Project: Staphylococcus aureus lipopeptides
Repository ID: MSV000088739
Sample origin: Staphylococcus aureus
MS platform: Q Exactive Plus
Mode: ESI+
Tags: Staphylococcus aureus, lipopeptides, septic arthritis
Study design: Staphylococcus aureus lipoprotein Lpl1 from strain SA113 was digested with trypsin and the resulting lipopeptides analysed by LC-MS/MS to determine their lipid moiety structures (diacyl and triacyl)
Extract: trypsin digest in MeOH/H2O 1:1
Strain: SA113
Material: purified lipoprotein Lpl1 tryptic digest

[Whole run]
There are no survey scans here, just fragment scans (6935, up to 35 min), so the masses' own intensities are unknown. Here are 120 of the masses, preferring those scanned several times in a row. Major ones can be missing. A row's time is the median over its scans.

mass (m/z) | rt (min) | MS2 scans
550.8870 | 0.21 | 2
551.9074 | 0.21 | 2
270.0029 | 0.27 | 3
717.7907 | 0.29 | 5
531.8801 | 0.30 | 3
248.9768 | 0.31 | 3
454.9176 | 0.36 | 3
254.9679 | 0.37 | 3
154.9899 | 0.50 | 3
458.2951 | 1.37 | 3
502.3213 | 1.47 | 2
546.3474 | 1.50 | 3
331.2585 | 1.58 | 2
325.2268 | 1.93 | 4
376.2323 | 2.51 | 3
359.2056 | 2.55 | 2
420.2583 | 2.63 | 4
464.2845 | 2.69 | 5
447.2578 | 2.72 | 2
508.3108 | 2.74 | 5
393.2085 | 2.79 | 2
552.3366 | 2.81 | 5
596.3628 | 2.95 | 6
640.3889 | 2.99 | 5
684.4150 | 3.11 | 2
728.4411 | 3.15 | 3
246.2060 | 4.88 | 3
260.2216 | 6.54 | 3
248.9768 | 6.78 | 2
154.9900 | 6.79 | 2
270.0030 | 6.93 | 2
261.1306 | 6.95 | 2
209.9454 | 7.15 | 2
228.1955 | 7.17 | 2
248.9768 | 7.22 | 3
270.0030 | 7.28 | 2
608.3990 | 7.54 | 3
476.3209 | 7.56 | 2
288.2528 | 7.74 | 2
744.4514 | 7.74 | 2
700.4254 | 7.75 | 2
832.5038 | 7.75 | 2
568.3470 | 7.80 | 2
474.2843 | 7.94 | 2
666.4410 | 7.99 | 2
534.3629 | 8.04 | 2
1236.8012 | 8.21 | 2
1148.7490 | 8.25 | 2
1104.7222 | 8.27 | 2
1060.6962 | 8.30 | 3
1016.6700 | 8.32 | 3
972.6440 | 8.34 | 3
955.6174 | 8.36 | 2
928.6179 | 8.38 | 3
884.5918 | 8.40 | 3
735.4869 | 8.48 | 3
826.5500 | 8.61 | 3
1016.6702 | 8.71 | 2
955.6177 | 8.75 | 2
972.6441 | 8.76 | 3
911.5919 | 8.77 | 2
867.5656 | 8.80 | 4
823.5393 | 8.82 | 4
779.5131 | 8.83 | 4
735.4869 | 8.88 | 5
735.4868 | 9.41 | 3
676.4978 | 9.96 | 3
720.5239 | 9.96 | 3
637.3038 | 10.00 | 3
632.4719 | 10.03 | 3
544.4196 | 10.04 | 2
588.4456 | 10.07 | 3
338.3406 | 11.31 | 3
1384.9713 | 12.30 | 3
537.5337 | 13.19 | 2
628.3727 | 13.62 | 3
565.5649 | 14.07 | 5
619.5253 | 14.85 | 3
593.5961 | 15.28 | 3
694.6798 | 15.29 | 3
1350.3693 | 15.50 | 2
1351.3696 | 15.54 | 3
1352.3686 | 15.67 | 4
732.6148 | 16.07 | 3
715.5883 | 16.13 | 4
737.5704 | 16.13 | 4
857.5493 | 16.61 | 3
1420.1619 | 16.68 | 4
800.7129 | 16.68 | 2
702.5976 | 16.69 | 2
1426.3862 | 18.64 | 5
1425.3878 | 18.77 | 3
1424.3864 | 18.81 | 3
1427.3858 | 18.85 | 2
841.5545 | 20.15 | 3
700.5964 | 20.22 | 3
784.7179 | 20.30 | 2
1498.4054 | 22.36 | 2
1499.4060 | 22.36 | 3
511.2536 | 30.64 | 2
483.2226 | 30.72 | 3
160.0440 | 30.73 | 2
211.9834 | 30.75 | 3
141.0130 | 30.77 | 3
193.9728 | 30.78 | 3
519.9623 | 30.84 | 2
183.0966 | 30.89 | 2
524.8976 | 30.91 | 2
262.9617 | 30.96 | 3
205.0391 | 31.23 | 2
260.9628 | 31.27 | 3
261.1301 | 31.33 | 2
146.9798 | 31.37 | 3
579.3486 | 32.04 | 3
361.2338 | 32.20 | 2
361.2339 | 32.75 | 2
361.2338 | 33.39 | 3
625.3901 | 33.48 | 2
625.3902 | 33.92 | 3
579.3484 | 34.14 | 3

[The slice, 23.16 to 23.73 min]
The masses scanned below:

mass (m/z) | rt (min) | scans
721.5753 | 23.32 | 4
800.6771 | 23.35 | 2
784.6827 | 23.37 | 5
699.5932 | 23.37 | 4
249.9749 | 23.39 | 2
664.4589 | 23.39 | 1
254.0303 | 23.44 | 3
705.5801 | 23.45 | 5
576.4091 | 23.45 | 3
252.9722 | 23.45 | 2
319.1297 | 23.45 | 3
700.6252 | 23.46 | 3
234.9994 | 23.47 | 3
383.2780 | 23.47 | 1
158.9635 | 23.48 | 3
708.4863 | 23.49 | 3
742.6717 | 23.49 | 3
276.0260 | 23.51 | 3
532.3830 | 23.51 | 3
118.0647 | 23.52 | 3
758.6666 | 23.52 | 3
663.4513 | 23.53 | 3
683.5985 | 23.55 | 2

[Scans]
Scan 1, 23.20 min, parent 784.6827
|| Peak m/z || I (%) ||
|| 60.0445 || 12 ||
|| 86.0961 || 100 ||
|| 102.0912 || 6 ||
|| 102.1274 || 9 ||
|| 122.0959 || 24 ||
Small ions: 122.0959 C8H12N+, 102.1274 C6H16N+, 102.0912 C5H12NO+, 86.0961 C5H12N+, 60.0445 C2H6NO+. Commonly read as 86.0961 (leucine or isoleucine immonium), though other structures fit.

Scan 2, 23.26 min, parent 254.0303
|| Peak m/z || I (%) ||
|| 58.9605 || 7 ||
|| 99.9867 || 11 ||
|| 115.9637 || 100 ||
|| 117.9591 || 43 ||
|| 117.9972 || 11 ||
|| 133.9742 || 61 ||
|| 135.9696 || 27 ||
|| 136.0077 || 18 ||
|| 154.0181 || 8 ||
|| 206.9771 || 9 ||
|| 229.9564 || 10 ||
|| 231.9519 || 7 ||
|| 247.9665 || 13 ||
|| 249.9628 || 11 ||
Likely inorganic or metal-containing ion. Confidence 0.80.

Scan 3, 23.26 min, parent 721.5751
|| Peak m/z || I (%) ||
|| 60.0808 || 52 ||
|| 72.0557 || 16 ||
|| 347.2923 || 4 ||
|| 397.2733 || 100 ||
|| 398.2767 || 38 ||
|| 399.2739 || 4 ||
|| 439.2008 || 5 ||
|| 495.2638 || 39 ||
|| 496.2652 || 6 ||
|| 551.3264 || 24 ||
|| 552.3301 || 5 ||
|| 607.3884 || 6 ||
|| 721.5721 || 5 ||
Small ions: 72.0557 C2H6N3+, 60.0808 C3H10N+.

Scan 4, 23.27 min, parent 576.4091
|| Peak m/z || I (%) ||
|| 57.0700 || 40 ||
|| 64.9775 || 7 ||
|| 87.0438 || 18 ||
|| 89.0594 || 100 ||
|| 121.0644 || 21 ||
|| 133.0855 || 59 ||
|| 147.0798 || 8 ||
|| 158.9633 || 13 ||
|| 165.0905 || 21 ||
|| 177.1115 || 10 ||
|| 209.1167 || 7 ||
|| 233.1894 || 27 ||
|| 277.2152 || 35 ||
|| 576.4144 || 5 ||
[M+NH4]+ of C30H54O9, probably Anapoe-X-114, CC(C)(C)CC(C)(C)c1ccc(OCCOCCOCCOCCOCCOCCOCCOCCO)cc1. Confidence 0.72. Likely class: Benzene and substituted derivatives.
Peak formulas, by exact mass: 576.4144 precursor | 277.2152 C18H29O2+ (*CCOCCOc1ccc(C(C)(C)CC(C)(C)C)cc1) | 233.1894 C16H25O+ (*CCOc1ccc(C(C)(C)CC(C)(C)C)cc1) | 209.1167 C12H17O3+ | 177.1115 C8H17O4+ (*CCOCCOCCOCCO) | 165.0905 C10H13O2+ | 147.0798 C10H11O+ | 133.0855 C6H13O3+ (*CCOCCOCCO) | 121.0644 C8H9O+ | 89.0594 C4H9O2+ (*CCOCCO) | 87.0438 C4H7O2+ | 57.0700 C4H9+ (*C(C)(C)C)
Ranked candidates for C30H54O9 [M+NH4]+: Anapoe-X-114, CC(C)(C)CC(C)(C)c1ccc(OCCOCCOCCOCCOCCOCCOCCOCCO)cc1 0.72 | something else 0.28

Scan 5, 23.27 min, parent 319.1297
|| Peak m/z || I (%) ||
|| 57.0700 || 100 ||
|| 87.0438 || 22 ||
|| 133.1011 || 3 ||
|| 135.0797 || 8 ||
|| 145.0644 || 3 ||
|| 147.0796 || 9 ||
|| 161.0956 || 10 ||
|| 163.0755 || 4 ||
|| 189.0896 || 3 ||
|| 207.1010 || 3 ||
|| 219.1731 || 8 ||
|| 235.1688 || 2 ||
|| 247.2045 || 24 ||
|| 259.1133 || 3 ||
Ranked ion formulas (unconfirmed): C14H24O6P+, score 0.60; C19H20NaO3+, score 0.11; C15H24ClO5+, score 0.10. If right, neutral C14H23O6P, [M+H]+. If C14H24O6P+: fragment formulas: 163.0755 C10H11O2+, 161.0956 C11H13O+, 147.0796 C10H11O+, 135.0797 C9H11O+, 87.0438 C4H7O2+, 57.0700 C4H9+.

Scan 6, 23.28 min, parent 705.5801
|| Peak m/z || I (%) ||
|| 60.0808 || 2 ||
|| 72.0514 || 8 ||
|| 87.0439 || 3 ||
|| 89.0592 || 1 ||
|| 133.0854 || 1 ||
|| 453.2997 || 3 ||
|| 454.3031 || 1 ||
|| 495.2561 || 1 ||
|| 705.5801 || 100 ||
Small ions: 133.0854 C6H13O3+, 89.0592 C4H9O2+, 87.0439 C4H7O2+, 60.0808 C3H10N+.

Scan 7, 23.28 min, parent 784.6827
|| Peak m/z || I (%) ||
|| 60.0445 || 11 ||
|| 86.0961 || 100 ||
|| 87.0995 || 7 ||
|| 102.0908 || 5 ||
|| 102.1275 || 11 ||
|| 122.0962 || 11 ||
Small ions: 122.0962 C8H12N+, 102.1275 C6H16N+, 86.0961 C5H12N+, 60.0445 C2H6NO+. Commonly read as 86.0961 (leucine or isoleucine immonium), though other structures fit.

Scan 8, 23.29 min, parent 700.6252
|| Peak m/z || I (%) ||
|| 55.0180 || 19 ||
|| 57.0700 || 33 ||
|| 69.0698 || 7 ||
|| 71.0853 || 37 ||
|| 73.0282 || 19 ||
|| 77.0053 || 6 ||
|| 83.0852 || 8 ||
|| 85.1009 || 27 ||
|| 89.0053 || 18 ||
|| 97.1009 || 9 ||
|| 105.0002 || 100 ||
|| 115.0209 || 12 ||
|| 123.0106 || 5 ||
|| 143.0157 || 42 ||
Tentative composition C42H86NO4S+. Confidence 0.52.
Peak formulas, by exact mass: 143.0157 C6H7O2S+ | 123.0106 C3H7O3S+ | 115.0209 C5H7OS+ | 105.0002 C3H5O2S+ | 97.1009 C7H13+ | 89.0053 C3H5OS+ | 85.1009 C6H13+ | 83.0852 C6H11+ | 77.0053 C2H5OS+ | 73.0282 C3H5O2+ | 71.0853 C5H11+ | 69.0698 C5H9+ | 57.0700 C4H9+ | 55.0180 C3H3O+
Ranked candidates for C42H82O4S [M+NH4]+: octadecyl 3-(3-octadecoxy-3-oxopropyl)sulfanylpropanoate, CCCCCCCCCCCCCCCCCCOC(=O)CCSCCC(=O)OCCCCCCCCCCCCCCCCCC 0.22 | CC(C)CCCCCCCCCCCCCCCOC(=O)CCSCCC(=O)OCCCCCCCCCCCCCCCC(C)C 0.07 | CCCCCCCCC(CCCCCCCC)COC(=O)CCSCCC(=O)OCC(CCCCCCCC)CCCCCCCC 0.05 | CCCCCCCCCCC(CCCCCCCC)COC(=O)CCSCCC(=O)OCC(CCCCCC)CCCCCCCC 0.03 | something else 0.63

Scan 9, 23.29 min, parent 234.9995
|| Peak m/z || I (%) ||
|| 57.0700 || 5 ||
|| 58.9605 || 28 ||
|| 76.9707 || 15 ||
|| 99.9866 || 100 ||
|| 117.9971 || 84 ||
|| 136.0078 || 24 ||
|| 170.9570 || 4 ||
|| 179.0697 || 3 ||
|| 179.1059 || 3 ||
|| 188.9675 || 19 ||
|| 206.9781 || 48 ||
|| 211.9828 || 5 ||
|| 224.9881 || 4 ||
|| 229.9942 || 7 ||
Likely inorganic or metal-containing ion. Confidence 0.80.

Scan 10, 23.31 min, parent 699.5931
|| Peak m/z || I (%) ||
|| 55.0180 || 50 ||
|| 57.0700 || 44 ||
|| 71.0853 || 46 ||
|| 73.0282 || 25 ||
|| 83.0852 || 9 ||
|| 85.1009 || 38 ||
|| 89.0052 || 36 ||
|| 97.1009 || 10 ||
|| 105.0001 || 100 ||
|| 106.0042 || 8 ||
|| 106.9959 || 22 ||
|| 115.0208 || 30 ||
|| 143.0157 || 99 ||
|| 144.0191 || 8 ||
Tentative composition C42H83O5S+. A better scan would help confirm this. Confidence 0.71.
Peak formulas, by exact mass: 143.0157 C6H7O2S+ | 115.0208 C5H7OS+ | 105.0001 C3H5O2S+ | 97.1009 C7H13+ | 89.0052 C3H5OS+ | 85.1009 C6H13+ | 83.0852 C6H11+ | 73.0282 C3H5O2+ | 71.0853 C5H11+ | 57.0700 C4H9+ | 55.0180 C3H3O+
Ranked candidates for C42H82O5S [M+H]+: octadecyl 3-(3-octadecoxy-3-oxopropyl)sulfinylpropanoate, CCCCCCCCCCCCCCCCCCOC(=O)CCS(=O)CCC(=O)OCCCCCCCCCCCCCCCCCC 0.17 | something else 0.83

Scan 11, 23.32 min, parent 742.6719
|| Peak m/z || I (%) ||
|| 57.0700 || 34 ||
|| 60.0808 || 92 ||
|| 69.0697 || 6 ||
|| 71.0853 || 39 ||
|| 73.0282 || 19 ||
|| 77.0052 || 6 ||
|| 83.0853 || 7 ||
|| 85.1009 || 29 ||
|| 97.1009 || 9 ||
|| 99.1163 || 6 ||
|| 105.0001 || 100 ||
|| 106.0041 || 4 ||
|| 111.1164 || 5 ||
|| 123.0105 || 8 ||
Small ions: 111.1164 C8H15+, 99.1163 C7H15+, 97.1009 C7H13+, 85.1009 C6H13+, 83.0853 C6H11+, 73.0282 C3H5O2+, 71.0853 C5H11+, 69.0697 C5H9+, 60.0808 C3H10N+, 57.0700 C4H9+. Ranked ion formulas (unconfirmed): C45H92NO4S+, score 0.20.

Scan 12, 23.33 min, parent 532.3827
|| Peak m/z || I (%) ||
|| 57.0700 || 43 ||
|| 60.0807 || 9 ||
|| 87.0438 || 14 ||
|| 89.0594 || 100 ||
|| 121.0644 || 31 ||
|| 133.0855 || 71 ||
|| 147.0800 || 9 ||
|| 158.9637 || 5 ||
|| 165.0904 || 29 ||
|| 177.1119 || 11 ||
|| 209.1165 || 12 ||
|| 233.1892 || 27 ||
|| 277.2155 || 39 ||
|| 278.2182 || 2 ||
[M+NH4]+ of C28H50O8, probably CC(C)(C)CC(C)(C)c1ccc(OCCOCCOCCOCCOCCOCCOCCO)cc1. Confidence 0.78. Likely class: Benzene and substituted derivatives.
Peak formulas, by exact mass: 277.2155 C18H29O2+ (*CCOCCOc1ccc(C(C)(C)CC(C)(C)C)cc1) | 233.1892 C16H25O+ (*CCOc1ccc(C(C)(C)CC(C)(C)C)cc1) | 209.1165 C12H17O3+ | 165.0904 C10H13O2+ | 147.0800 C10H11O+ | 121.0644 C8H9O+ | 87.0438 C4H7O2+ | 57.0700 C4H9+ (*C(C)(C)C)
Ranked candidates for C28H50O8 [M+NH4]+: CC(C)(C)CC(C)(C)c1ccc(OCCOCCOCCOCCOCCOCCOCCO)cc1 0.78 | something else 0.22

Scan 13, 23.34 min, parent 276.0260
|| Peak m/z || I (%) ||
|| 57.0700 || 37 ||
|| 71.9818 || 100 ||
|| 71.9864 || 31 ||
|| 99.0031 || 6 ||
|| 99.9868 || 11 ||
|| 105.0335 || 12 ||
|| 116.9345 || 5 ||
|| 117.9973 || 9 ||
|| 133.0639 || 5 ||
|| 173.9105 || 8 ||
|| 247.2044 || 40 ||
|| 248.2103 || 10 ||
Small ions: 57.0700 C4H9+.

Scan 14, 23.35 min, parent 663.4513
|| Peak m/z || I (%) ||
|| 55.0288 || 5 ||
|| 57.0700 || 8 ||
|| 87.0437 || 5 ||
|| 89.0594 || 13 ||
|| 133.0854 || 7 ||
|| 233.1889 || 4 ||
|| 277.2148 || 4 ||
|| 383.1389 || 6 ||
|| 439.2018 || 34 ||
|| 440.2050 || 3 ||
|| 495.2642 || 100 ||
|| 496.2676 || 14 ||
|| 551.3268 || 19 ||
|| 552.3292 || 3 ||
[M+H]+ of C42H63O4P, probably Tris(2,4-di-tert-butylphenyl)phosphate, CC(C)(C)c1ccc(OP(=O)(Oc2ccc(C(C)(C)C)cc2C(C)(C)C)Oc2ccc(C(C)(C)C)cc2C(C)(C)C)c(C(C)(C)C)c1. Confidence 0.80.
Peak formulas, by exact mass: 551.3268 C34H48O4P+ loss of C8H16 | 495.2642 C30H40O4P+ loss of C12H24 | 439.2018 C26H32O4P+ | 383.1389 C22H24O4P+ | 57.0700 C4H9+ (*C(C)(C)C)
Ranked candidates for C42H63O4P [M+H]+: Tris(2,4-di-tert-butylphenyl)phosphate, CC(C)(C)c1ccc(OP(=O)(Oc2ccc(C(C)(C)C)cc2C(C)(C)C)Oc2ccc(C(C)(C)C)cc2C(C)(C)C)c(C(C)(C)C)c1 0.80 | something else 0.20

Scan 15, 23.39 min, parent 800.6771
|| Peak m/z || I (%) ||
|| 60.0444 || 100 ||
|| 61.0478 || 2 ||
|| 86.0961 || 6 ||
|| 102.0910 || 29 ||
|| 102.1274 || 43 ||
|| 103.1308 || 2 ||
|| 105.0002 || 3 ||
Small ions: 102.1274 C6H16N+, 102.0910 C5H12NO+, 86.0961 C5H12N+, 60.0444 C2H6NO+.

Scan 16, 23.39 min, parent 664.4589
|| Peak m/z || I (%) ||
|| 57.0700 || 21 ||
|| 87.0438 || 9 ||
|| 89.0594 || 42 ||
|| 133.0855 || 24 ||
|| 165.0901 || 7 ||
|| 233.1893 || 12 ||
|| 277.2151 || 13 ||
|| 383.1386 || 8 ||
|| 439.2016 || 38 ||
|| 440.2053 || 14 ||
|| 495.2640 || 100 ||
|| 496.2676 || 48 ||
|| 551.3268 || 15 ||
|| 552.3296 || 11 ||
Tentative composition C34H66NO11+.

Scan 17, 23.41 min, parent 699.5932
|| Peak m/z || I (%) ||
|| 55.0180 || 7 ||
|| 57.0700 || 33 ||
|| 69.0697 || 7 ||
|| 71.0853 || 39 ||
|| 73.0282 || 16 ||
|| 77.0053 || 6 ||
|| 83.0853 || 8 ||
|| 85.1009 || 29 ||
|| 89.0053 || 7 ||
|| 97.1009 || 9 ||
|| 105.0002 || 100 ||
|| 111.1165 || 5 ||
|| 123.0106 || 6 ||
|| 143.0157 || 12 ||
Tentative composition C42H83O5S+. Confidence 0.72.
Peak formulas, by exact mass: 143.0157 C6H7O2S+ | 123.0106 C3H7O3S+ | 111.1165 C8H15+ | 105.0002 C3H5O2S+ | 97.1009 C7H13+ | 89.0053 C3H5OS+ | 85.1009 C6H13+ | 83.0853 C6H11+ | 77.0053 C2H5OS+ | 73.0282 C3H5O2+ | 71.0853 C5H11+ | 69.0697 C5H9+ | 57.0700 C4H9+ | 55.0180 C3H3O+

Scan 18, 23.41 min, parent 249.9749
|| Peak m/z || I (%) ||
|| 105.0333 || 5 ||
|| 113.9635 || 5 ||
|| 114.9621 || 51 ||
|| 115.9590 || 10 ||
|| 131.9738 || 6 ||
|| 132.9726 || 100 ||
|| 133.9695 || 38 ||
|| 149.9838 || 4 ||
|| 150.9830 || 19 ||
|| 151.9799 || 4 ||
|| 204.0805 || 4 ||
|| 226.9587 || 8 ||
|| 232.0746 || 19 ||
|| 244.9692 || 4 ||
Likely inorganic or metal-containing ion. Confidence 0.80.

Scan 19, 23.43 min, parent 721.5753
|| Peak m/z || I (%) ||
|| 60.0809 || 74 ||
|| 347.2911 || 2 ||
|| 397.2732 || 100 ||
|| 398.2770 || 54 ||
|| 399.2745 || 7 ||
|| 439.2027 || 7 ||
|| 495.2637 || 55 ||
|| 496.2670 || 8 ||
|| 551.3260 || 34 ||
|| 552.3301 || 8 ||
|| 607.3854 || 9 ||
Tentative composition C42H82NaO5S+. Another ion of the same compound would help confirm this. Some main peaks are unassigned, so the spectrum may be mixed.

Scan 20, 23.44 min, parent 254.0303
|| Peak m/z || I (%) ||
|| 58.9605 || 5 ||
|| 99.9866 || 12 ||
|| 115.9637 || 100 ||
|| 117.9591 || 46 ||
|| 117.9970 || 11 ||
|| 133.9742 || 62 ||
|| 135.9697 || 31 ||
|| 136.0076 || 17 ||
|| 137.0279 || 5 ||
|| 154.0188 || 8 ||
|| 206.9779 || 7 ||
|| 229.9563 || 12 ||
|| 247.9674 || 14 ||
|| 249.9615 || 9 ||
Likely inorganic or metal-containing ion. Confidence 0.80.

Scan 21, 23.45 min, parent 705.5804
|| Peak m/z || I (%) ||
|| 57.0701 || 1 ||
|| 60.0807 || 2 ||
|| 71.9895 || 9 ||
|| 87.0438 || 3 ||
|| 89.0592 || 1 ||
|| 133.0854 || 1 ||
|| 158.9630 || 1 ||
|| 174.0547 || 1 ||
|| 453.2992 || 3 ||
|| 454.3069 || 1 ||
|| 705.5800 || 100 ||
Small ions: 133.0854 C6H13O3+, 89.0592 C4H9O2+, 87.0438 C4H7O2+, 60.0807 C3H10N+, 57.0701 C4H9+.

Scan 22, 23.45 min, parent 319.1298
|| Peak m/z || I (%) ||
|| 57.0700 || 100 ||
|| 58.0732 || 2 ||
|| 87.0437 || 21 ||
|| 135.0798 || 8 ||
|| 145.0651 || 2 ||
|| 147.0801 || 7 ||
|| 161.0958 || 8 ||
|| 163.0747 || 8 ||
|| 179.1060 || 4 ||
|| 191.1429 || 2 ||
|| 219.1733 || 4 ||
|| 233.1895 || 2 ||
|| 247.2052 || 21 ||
Ranked ion formulas (unconfirmed): C14H24O6P+, score 0.64; C19H20NaO3+, score 0.13. If right, neutral C14H23O6P, [M+H]+. If C14H24O6P+: peaks explained: 163.0747 C10H11O2+, 161.0958 C11H13O+, 147.0801 C10H11O+, 135.0798 C9H11O+, 87.0437 C4H7O2+, 57.0700 C4H9+.

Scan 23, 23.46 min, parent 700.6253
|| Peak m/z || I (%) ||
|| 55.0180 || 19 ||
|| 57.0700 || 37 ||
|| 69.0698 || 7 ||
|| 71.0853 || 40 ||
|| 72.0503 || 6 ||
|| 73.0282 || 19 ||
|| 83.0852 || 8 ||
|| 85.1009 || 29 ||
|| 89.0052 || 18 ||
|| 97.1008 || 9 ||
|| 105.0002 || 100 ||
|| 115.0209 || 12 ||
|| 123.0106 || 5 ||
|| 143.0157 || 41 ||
Tentative composition C42H86NO4S+. Confidence 0.52.
Peak formulas, by exact mass: 143.0157 C6H7O2S+ | 123.0106 C3H7O3S+ | 115.0209 C5H7OS+ | 105.0002 C3H5O2S+ | 97.1008 C7H13+ | 89.0052 C3H5OS+ | 85.1009 C6H13+ | 83.0852 C6H11+ | 73.0282 C3H5O2+ | 71.0853 C5H11+ | 69.0698 C5H9+ | 57.0700 C4H9+ | 55.0180 C3H3O+
Ranked candidates for C42H82O4S [M+NH4]+: octadecyl 3-(3-octadecoxy-3-oxopropyl)sulfanylpropanoate, CCCCCCCCCCCCCCCCCCOC(=O)CCSCCC(=O)OCCCCCCCCCCCCCCCCCC 0.22 | CC(C)CCCCCCCCCCCCCCCOC(=O)CCSCCC(=O)OCCCCCCCCCCCCCCCC(C)C 0.07 | CCCCCCCCC(CCCCCCCC)COC(=O)CCSCCC(=O)OCC(CCCCCCCC)CCCCCCCC 0.05 | CCCCCCCCCCC(CCCCCCCC)COC(=O)CCSCCC(=O)OCC(CCCCCC)CCCCCCCC 0.03 | something else 0.63

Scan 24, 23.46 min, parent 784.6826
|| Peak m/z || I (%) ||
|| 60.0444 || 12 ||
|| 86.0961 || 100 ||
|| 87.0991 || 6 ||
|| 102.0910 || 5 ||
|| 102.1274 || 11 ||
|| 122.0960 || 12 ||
Small ions: 122.0960 C8H12N+, 102.1274 C6H16N+, 86.0961 C5H12N+, 60.0444 C2H6NO+. Commonly read as 86.0961 (leucine or isoleucine immonium), though other structures fit.

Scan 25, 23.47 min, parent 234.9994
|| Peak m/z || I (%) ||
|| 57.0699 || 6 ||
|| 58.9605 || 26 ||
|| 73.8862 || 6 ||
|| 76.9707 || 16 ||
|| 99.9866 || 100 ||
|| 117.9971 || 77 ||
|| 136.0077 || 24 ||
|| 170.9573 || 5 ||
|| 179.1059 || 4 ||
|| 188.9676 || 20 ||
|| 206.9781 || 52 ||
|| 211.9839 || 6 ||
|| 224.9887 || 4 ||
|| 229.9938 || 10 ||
Likely inorganic or metal-containing ion. Confidence 0.80.

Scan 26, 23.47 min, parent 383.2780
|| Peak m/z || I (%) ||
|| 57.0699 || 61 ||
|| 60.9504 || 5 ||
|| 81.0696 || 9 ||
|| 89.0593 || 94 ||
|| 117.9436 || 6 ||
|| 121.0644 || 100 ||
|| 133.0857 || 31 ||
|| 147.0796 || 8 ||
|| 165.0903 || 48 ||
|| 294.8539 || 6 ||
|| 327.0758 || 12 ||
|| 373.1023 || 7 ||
[M+H]+ of C22H38O5; a weak lead is Triton X-45(n=4), CC(C)(C)CC(C)(C)c1ccc(OCCOCCOCCOCCO)cc1 or something close to it. Confidence 0.52.
Peak formulas, by exact mass: 165.0903 C10H13O2+ | 147.0796 C10H11O+ | 121.0644 C8H9O+ | 81.0696 C6H9+ | 57.0699 C4H9+
Ranked candidates for C22H38O5 [M+H]+: Triton X-45(n=4), CC(C)(C)CC(C)(C)c1ccc(OCCOCCOCCOCCO)cc1 0.43 | something else 0.57

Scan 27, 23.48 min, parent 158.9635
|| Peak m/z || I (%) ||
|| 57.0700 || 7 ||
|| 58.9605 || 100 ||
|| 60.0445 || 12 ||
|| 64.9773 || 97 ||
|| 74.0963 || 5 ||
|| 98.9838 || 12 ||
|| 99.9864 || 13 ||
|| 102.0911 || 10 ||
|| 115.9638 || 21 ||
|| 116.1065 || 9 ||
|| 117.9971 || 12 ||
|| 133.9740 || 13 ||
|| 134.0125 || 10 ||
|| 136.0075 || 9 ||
Unknown.

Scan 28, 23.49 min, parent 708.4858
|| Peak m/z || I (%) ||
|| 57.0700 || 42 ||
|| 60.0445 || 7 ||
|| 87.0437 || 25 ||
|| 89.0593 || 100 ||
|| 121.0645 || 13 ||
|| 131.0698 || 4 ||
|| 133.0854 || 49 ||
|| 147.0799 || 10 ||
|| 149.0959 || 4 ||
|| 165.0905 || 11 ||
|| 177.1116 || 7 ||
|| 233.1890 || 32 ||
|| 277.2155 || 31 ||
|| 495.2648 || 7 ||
[M+NH4]+ of C36H66O12, probably Octoxynol-11, CC(C)(C)CC(C)(C)c1ccc(OCCOCCOCCOCCOCCOCCOCCOCCOCCOCCOCCO)cc1. Confidence 0.75. Likely class: Benzene and substituted derivatives.
Peak formulas, by exact mass: 277.2155 C18H29O2+ (*CCOCCOc1ccc(C(C)(C)CC(C)(C)C)cc1) | 233.1890 C16H25O+ (*CCOc1ccc(C(C)(C)CC(C)(C)C)cc1) | 177.1116 C8H17O4+ (*CCOCCOCCOCCO) | 165.0905 C10H13O2+ | 147.0799 C10H11O+ | 133.0854 C6H13O3+ (*CCOCCOCCO) | 121.0645 C8H9O+ | 89.0593 C4H9O2+ (*CCOCCO) | 87.0437 C4H7O2+ | 57.0700 C4H9+ (*C(C)(C)C)
Ranked candidates for C36H66O12 [M+NH4]+: Octoxynol-11, CC(C)(C)CC(C)(C)c1ccc(OCCOCCOCCOCCOCCOCCOCCOCCOCCOCCOCCO)cc1 0.75 | CCCCCCCCc1ccc(OCCOCCOCCOCCOCCOCCOCCOCCOCCOCCOCCO)cc1 0.03 | something else 0.22

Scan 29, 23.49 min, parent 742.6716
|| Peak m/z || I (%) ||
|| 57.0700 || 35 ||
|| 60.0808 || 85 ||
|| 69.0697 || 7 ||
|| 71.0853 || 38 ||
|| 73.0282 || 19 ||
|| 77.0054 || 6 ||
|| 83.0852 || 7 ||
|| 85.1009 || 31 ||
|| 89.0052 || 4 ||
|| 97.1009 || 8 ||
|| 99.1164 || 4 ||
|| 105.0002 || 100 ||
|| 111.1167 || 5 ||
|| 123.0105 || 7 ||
Small ions: 97.1009 C7H13+, 85.1009 C6H13+, 83.0852 C6H11+, 73.0282 C3H5O2+, 71.0853 C5H11+, 69.0697 C5H9+, 60.0808 C3H10N+, 57.0700 C4H9+. Ranked ion formulas (unconfirmed): C45H92NO4S+, score 0.19.

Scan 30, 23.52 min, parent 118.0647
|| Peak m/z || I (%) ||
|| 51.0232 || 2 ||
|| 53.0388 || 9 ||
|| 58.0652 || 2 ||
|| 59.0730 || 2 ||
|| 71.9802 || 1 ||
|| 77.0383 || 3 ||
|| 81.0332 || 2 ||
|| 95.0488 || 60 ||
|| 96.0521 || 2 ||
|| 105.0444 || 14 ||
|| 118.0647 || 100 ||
Tentative composition C8H8N+.

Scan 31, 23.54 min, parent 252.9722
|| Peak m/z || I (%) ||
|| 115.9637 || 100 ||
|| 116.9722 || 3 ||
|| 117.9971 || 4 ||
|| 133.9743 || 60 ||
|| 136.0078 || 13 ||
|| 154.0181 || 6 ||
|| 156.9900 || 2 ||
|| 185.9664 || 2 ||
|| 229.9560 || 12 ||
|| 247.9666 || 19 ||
Likely inorganic or metal-containing ion. Confidence 0.80.

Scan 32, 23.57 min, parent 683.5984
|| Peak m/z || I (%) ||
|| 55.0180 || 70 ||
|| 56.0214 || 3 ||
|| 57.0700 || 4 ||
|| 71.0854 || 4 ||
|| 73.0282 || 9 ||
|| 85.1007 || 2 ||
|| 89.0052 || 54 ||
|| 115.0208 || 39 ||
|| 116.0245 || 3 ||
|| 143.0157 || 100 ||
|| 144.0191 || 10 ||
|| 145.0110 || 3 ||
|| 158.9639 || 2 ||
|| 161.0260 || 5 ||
Small ions: 73.0282 C3H5O2+, 55.0180 C3H3O+. Ranked ion formulas (unconfirmed): C42H83O4S+, score 0.12.

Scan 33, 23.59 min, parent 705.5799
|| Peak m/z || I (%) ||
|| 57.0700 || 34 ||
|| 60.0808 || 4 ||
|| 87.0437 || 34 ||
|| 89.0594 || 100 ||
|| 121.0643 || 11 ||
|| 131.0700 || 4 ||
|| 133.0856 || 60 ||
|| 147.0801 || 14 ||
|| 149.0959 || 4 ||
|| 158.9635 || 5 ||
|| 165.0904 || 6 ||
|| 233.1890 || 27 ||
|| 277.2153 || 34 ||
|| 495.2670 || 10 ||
Small ions: 133.0856 C6H13O3+, 121.0643 C8H9O+, 89.0594 C4H9O2+, 87.0437 C4H7O2+, 57.0700 C4H9+. Commonly read as 133.0856 (polyethylene glycol unit), 89.0594 (polyethylene glycol unit), though other structures fit.

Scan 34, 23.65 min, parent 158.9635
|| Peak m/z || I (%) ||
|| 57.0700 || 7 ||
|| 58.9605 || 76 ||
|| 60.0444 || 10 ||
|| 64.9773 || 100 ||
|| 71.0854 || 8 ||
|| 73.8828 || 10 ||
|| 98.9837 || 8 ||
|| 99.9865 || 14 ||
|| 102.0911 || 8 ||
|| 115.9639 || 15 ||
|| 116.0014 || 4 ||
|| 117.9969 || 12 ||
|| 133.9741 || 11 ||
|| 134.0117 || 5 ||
Unassigned.

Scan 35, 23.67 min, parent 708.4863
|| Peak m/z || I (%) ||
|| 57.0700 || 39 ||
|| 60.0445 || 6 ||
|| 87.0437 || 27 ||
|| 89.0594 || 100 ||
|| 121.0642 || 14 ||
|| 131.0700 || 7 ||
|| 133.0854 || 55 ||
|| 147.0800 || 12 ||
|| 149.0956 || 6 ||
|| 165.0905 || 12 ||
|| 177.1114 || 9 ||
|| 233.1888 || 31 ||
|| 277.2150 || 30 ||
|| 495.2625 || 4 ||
[M+NH4]+ of C36H66O12, probably Octoxynol-11, CC(C)(C)CC(C)(C)c1ccc(OCCOCCOCCOCCOCCOCCOCCOCCOCCOCCOCCO)cc1. Confidence 0.75.
Peak formulas, by exact mass: 277.2150 C18H29O2+ (*CCOCCOc1ccc(C(C)(C)CC(C)(C)C)cc1) | 233.1888 C16H25O+ (*CCOc1ccc(C(C)(C)CC(C)(C)C)cc1) | 177.1114 C8H17O4+ (*CCOCCOCCOCCO) | 165.0905 C10H13O2+ | 149.0956 C10H13O+ | 147.0800 C10H11O+ | 133.0854 C6H13O3+ (*CCOCCOCCO) | 131.0700 C6H11O3+ | 121.0642 C8H9O+ | 89.0594 C4H9O2+ (*CCOCCO) | 87.0437 C4H7O2+ | 57.0700 C4H9+ (*C(C)(C)C)
Ranked candidates for C36H66O12 [M+NH4]+: Octoxynol-11, CC(C)(C)CC(C)(C)c1ccc(OCCOCCOCCOCCOCCOCCOCCOCCOCCOCCOCCO)cc1 0.75 | CCCCCCCCc1ccc(OCCOCCOCCOCCOCCOCCOCCOCCOCCOCCOCCO)cc1 0.03 | something else 0.22

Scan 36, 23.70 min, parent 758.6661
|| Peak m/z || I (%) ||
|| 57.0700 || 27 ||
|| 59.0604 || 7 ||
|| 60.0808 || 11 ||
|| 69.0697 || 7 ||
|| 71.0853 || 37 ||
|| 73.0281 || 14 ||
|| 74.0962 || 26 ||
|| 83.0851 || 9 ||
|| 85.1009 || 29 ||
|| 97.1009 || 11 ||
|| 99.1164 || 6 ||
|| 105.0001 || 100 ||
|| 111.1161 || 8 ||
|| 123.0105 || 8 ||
Small ions: 111.1161 C8H15+, 99.1164 C7H15+, 97.1009 C7H13+, 85.1009 C6H13+, 83.0851 C6H11+, 74.0962 C4H12N+, 73.0281 C3H5O2+, 71.0853 C5H11+, 69.0697 C5H9+, 60.0808 C3H10N+, 59.0604 C2H7N2+, 57.0700 C4H9+.

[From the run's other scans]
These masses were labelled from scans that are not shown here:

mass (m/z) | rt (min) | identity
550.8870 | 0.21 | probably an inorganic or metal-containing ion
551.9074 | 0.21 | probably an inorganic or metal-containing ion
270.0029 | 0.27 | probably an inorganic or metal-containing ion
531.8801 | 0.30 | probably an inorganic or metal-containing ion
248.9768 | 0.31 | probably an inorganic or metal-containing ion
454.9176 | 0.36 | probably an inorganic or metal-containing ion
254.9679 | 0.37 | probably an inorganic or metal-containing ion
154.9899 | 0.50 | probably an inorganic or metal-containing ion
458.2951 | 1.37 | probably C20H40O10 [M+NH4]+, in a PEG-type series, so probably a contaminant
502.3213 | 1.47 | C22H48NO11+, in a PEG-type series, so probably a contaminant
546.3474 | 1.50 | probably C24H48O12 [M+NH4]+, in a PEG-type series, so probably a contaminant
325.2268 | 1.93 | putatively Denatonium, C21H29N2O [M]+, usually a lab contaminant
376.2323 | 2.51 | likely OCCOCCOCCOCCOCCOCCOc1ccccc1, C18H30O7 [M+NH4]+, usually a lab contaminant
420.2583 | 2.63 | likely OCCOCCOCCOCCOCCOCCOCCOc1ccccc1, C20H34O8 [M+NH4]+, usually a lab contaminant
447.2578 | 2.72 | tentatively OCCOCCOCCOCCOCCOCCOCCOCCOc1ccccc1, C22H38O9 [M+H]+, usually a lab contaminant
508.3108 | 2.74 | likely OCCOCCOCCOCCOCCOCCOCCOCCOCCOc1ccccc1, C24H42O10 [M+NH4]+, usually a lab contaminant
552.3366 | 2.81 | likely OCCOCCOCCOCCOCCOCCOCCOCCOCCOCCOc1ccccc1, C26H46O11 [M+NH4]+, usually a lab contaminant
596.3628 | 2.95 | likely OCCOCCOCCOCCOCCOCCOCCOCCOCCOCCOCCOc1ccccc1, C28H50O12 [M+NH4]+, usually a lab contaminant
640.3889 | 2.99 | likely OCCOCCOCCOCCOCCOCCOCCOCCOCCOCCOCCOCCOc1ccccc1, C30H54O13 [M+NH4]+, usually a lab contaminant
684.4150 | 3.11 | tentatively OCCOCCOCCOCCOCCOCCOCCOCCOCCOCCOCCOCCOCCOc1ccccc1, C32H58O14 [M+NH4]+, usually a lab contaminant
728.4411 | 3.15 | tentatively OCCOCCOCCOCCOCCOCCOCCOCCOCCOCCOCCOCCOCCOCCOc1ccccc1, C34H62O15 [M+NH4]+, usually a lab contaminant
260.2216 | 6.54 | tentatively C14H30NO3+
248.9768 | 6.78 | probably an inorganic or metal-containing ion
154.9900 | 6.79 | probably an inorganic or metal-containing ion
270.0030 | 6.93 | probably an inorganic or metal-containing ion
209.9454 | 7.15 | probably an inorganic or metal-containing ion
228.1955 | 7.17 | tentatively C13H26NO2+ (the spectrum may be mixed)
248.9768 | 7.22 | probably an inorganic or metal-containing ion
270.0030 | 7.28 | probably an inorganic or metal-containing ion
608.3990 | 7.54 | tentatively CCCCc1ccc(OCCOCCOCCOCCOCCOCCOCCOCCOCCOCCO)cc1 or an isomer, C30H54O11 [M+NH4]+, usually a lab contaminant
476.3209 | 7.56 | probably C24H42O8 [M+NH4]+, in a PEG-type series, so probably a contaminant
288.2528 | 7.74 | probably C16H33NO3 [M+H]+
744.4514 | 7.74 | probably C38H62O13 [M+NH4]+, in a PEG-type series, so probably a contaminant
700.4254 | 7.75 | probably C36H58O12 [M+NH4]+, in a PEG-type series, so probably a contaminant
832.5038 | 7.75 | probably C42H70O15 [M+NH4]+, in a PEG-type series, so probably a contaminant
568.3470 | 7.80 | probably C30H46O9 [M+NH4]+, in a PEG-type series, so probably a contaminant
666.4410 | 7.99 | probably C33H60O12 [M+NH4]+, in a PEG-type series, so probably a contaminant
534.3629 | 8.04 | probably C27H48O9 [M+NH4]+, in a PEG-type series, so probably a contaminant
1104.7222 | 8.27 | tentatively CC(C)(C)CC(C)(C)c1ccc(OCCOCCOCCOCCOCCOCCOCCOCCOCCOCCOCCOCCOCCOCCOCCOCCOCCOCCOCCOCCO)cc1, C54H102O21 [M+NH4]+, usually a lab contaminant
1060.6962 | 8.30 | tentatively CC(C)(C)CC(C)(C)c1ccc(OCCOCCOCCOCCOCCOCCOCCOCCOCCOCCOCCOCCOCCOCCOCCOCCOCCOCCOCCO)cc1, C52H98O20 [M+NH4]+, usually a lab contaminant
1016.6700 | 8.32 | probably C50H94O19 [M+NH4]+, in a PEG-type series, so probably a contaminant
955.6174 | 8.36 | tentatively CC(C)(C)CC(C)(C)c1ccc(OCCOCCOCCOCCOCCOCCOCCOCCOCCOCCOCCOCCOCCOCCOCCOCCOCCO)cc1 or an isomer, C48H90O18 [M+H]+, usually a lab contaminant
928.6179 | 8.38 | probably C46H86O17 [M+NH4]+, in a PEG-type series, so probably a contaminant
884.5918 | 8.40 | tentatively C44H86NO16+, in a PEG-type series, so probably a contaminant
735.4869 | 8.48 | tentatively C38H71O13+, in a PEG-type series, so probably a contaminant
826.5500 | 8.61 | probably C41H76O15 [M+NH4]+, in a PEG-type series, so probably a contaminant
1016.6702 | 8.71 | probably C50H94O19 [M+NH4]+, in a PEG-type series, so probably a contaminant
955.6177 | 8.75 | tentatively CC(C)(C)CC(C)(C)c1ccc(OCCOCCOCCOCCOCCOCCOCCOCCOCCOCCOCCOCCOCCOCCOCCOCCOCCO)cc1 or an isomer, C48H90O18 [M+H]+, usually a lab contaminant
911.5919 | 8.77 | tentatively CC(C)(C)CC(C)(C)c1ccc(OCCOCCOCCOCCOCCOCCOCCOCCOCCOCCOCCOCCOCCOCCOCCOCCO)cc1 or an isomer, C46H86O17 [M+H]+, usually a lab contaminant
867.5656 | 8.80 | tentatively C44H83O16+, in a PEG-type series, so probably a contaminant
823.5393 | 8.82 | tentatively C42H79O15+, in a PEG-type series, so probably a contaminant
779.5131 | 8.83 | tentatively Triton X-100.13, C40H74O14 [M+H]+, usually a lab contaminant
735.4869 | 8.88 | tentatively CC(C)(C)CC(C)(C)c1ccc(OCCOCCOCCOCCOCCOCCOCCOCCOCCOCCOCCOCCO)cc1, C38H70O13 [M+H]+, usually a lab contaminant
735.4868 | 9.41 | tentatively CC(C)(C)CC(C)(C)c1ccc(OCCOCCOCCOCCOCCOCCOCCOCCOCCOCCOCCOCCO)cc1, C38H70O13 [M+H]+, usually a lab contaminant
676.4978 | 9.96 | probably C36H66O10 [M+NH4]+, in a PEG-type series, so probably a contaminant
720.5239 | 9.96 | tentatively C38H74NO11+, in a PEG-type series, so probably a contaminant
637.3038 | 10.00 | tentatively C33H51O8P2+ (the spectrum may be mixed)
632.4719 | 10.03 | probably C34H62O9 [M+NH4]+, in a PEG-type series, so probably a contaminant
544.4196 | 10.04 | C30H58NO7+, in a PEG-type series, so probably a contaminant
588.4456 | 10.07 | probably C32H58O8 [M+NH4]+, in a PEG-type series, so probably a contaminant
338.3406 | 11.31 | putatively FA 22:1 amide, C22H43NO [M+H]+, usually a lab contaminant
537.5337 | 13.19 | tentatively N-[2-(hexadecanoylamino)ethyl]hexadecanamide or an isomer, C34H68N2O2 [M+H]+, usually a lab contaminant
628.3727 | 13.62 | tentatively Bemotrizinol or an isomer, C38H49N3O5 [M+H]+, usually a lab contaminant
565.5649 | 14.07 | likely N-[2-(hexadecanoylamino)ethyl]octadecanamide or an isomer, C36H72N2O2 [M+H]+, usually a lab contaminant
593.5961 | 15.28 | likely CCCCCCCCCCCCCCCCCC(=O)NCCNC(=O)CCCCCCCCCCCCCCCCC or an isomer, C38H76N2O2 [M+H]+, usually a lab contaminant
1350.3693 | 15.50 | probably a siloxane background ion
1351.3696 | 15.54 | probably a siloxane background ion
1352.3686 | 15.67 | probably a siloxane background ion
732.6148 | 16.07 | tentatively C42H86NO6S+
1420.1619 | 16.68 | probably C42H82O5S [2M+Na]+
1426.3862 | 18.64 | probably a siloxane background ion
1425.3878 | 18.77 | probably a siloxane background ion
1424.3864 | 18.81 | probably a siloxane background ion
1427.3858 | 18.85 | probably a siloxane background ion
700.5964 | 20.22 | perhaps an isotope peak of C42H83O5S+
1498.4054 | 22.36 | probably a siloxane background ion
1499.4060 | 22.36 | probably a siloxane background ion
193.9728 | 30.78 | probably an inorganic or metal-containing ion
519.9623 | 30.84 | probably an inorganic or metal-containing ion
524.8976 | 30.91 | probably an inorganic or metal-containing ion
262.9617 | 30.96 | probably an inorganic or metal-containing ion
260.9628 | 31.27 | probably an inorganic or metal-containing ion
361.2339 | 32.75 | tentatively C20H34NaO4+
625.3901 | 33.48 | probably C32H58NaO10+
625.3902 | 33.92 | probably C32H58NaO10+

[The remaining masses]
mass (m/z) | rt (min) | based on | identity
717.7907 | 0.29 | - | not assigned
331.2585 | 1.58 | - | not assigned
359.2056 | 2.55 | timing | probably [M+H]+ of the molecule that gives 376.2323 (likely OCCOCCOCCOCCOCCOCCOc1ccccc1), usually a lab contaminant
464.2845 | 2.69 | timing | probably [M+NH4]+ of the molecule that gives 447.2578 (tentatively OCCOCCOCCOCCOCCOCCOCCOCCOc1ccccc1), usually a lab contaminant
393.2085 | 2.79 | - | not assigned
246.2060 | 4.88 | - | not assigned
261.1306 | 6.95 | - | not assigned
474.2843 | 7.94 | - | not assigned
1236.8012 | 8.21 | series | likely a PEG-type polymer or detergent, one of a series with steps of C2H4O
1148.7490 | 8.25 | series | likely a PEG-type polymer or detergent, one of a series with steps of C2H4O
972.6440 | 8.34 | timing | probably [M+NH4]+ of the molecule that gives 955.6174 (C48H90O18), usually a lab contaminant
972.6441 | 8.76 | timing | probably [M+NH4]+ of the molecule that gives 955.6177 (C48H90O18), usually a lab contaminant
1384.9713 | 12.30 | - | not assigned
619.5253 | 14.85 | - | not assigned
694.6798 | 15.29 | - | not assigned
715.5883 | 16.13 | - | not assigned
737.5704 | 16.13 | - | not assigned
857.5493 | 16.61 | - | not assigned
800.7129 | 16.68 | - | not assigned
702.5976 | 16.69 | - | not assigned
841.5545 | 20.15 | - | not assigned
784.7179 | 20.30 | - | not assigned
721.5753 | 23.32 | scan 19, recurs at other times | tentatively C42H82NaO5S+ (the spectrum may be mixed) (perhaps background, or a peak's tail)
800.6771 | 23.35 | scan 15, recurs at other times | not assigned (perhaps background, or a peak's tail)
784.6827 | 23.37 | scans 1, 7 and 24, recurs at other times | not assigned (perhaps background, or a peak's tail)
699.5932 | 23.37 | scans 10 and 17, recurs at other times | tentatively C42H83O5S+ (perhaps background, or a peak's tail)
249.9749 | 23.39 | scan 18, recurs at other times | probably an inorganic or metal-containing ion (perhaps background, or a peak's tail)
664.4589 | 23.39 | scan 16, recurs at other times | tentatively C34H66NO11+ (perhaps background, or a peak's tail)
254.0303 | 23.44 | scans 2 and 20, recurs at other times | probably an inorganic or metal-containing ion (perhaps background, or a peak's tail)
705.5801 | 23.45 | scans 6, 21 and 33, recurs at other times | not assigned (perhaps background, or a peak's tail)
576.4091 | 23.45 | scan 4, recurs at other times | likely Anapoe-X-114, C30H54O9 [M+NH4]+, usually a lab contaminant (perhaps background, or a peak's tail)
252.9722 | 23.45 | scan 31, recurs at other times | probably an inorganic or metal-containing ion (perhaps background, or a peak's tail)
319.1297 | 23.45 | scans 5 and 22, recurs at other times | not assigned (perhaps background, or a peak's tail)
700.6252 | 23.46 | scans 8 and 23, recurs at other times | tentatively C42H86NO4S+ (perhaps background, or a peak's tail)
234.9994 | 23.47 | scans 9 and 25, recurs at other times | probably an inorganic or metal-containing ion (perhaps background, or a peak's tail)
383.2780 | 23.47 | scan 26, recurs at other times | tentatively Triton X-45(n=4) or an isomer, C22H38O5 [M+H]+, usually a lab contaminant (perhaps background, or a peak's tail)
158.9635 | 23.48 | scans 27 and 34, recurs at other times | not assigned (perhaps background, or a peak's tail)
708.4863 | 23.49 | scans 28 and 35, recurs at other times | likely Octoxynol-11, C36H66O12 [M+NH4]+, usually a lab contaminant (perhaps background, or a peak's tail)
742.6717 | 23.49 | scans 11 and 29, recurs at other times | not assigned (perhaps background, or a peak's tail)
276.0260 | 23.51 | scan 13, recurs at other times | not assigned (perhaps background, or a peak's tail)
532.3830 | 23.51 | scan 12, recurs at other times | likely CC(C)(C)CC(C)(C)c1ccc(OCCOCCOCCOCCOCCOCCOCCO)cc1, C28H50O8 [M+NH4]+, usually a lab contaminant (perhaps background, or a peak's tail)
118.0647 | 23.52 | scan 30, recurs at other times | tentatively C8H8N+ (perhaps background, or a peak's tail)
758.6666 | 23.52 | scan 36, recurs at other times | not assigned (perhaps background, or a peak's tail)
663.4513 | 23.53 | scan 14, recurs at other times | likely Tris(2,4-di-tert-butylphenyl)phosphate, C42H63O4P [M+H]+, usually a lab contaminant (perhaps background, or a peak's tail)
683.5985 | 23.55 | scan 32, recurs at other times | not assigned (perhaps background, or a peak's tail)
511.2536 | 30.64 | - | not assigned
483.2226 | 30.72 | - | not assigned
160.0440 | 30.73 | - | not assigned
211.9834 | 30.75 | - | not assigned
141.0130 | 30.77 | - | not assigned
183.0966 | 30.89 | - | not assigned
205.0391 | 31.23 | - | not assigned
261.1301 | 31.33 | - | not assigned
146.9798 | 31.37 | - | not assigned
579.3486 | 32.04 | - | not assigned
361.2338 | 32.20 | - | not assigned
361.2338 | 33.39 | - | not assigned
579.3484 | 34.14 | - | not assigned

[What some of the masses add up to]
- At 2.51 min, 2 masses probably come from one molecule, likely OCCOCCOCCOCCOCCOCCOc1ccccc1 (C18H30O7), usually a lab contaminant: 376.2323 [M+NH4]+ and 359.2056 [M+H]+.
- At 2.72 min, 2 masses probably come from one molecule, tentatively OCCOCCOCCOCCOCCOCCOCCOCCOc1ccccc1 (C22H38O9), usually a lab contaminant: 447.2578 [M+H]+ and 464.2845 [M+NH4]+.
- At 8.36 min, 2 masses probably come from one molecule, tentatively CC(C)(C)CC(C)(C)c1ccc(OCCOCCOCCOCCOCCOCCOCCOCCOCCOCCOCCOCCOCCOCCOCCOCCOCCO)cc1 or an isomer (C48H90O18), usually a lab contaminant: 955.6174 [M+H]+ and 972.6440 [M+NH4]+.
- At 8.75 min, 2 masses probably come from one molecule, tentatively CC(C)(C)CC(C)(C)c1ccc(OCCOCCOCCOCCOCCOCCOCCOCCOCCOCCOCCOCCOCCOCCOCCOCCOCCO)cc1 or an isomer (C48H90O18), usually a lab contaminant: 955.6177 [M+H]+ and 972.6441 [M+NH4]+.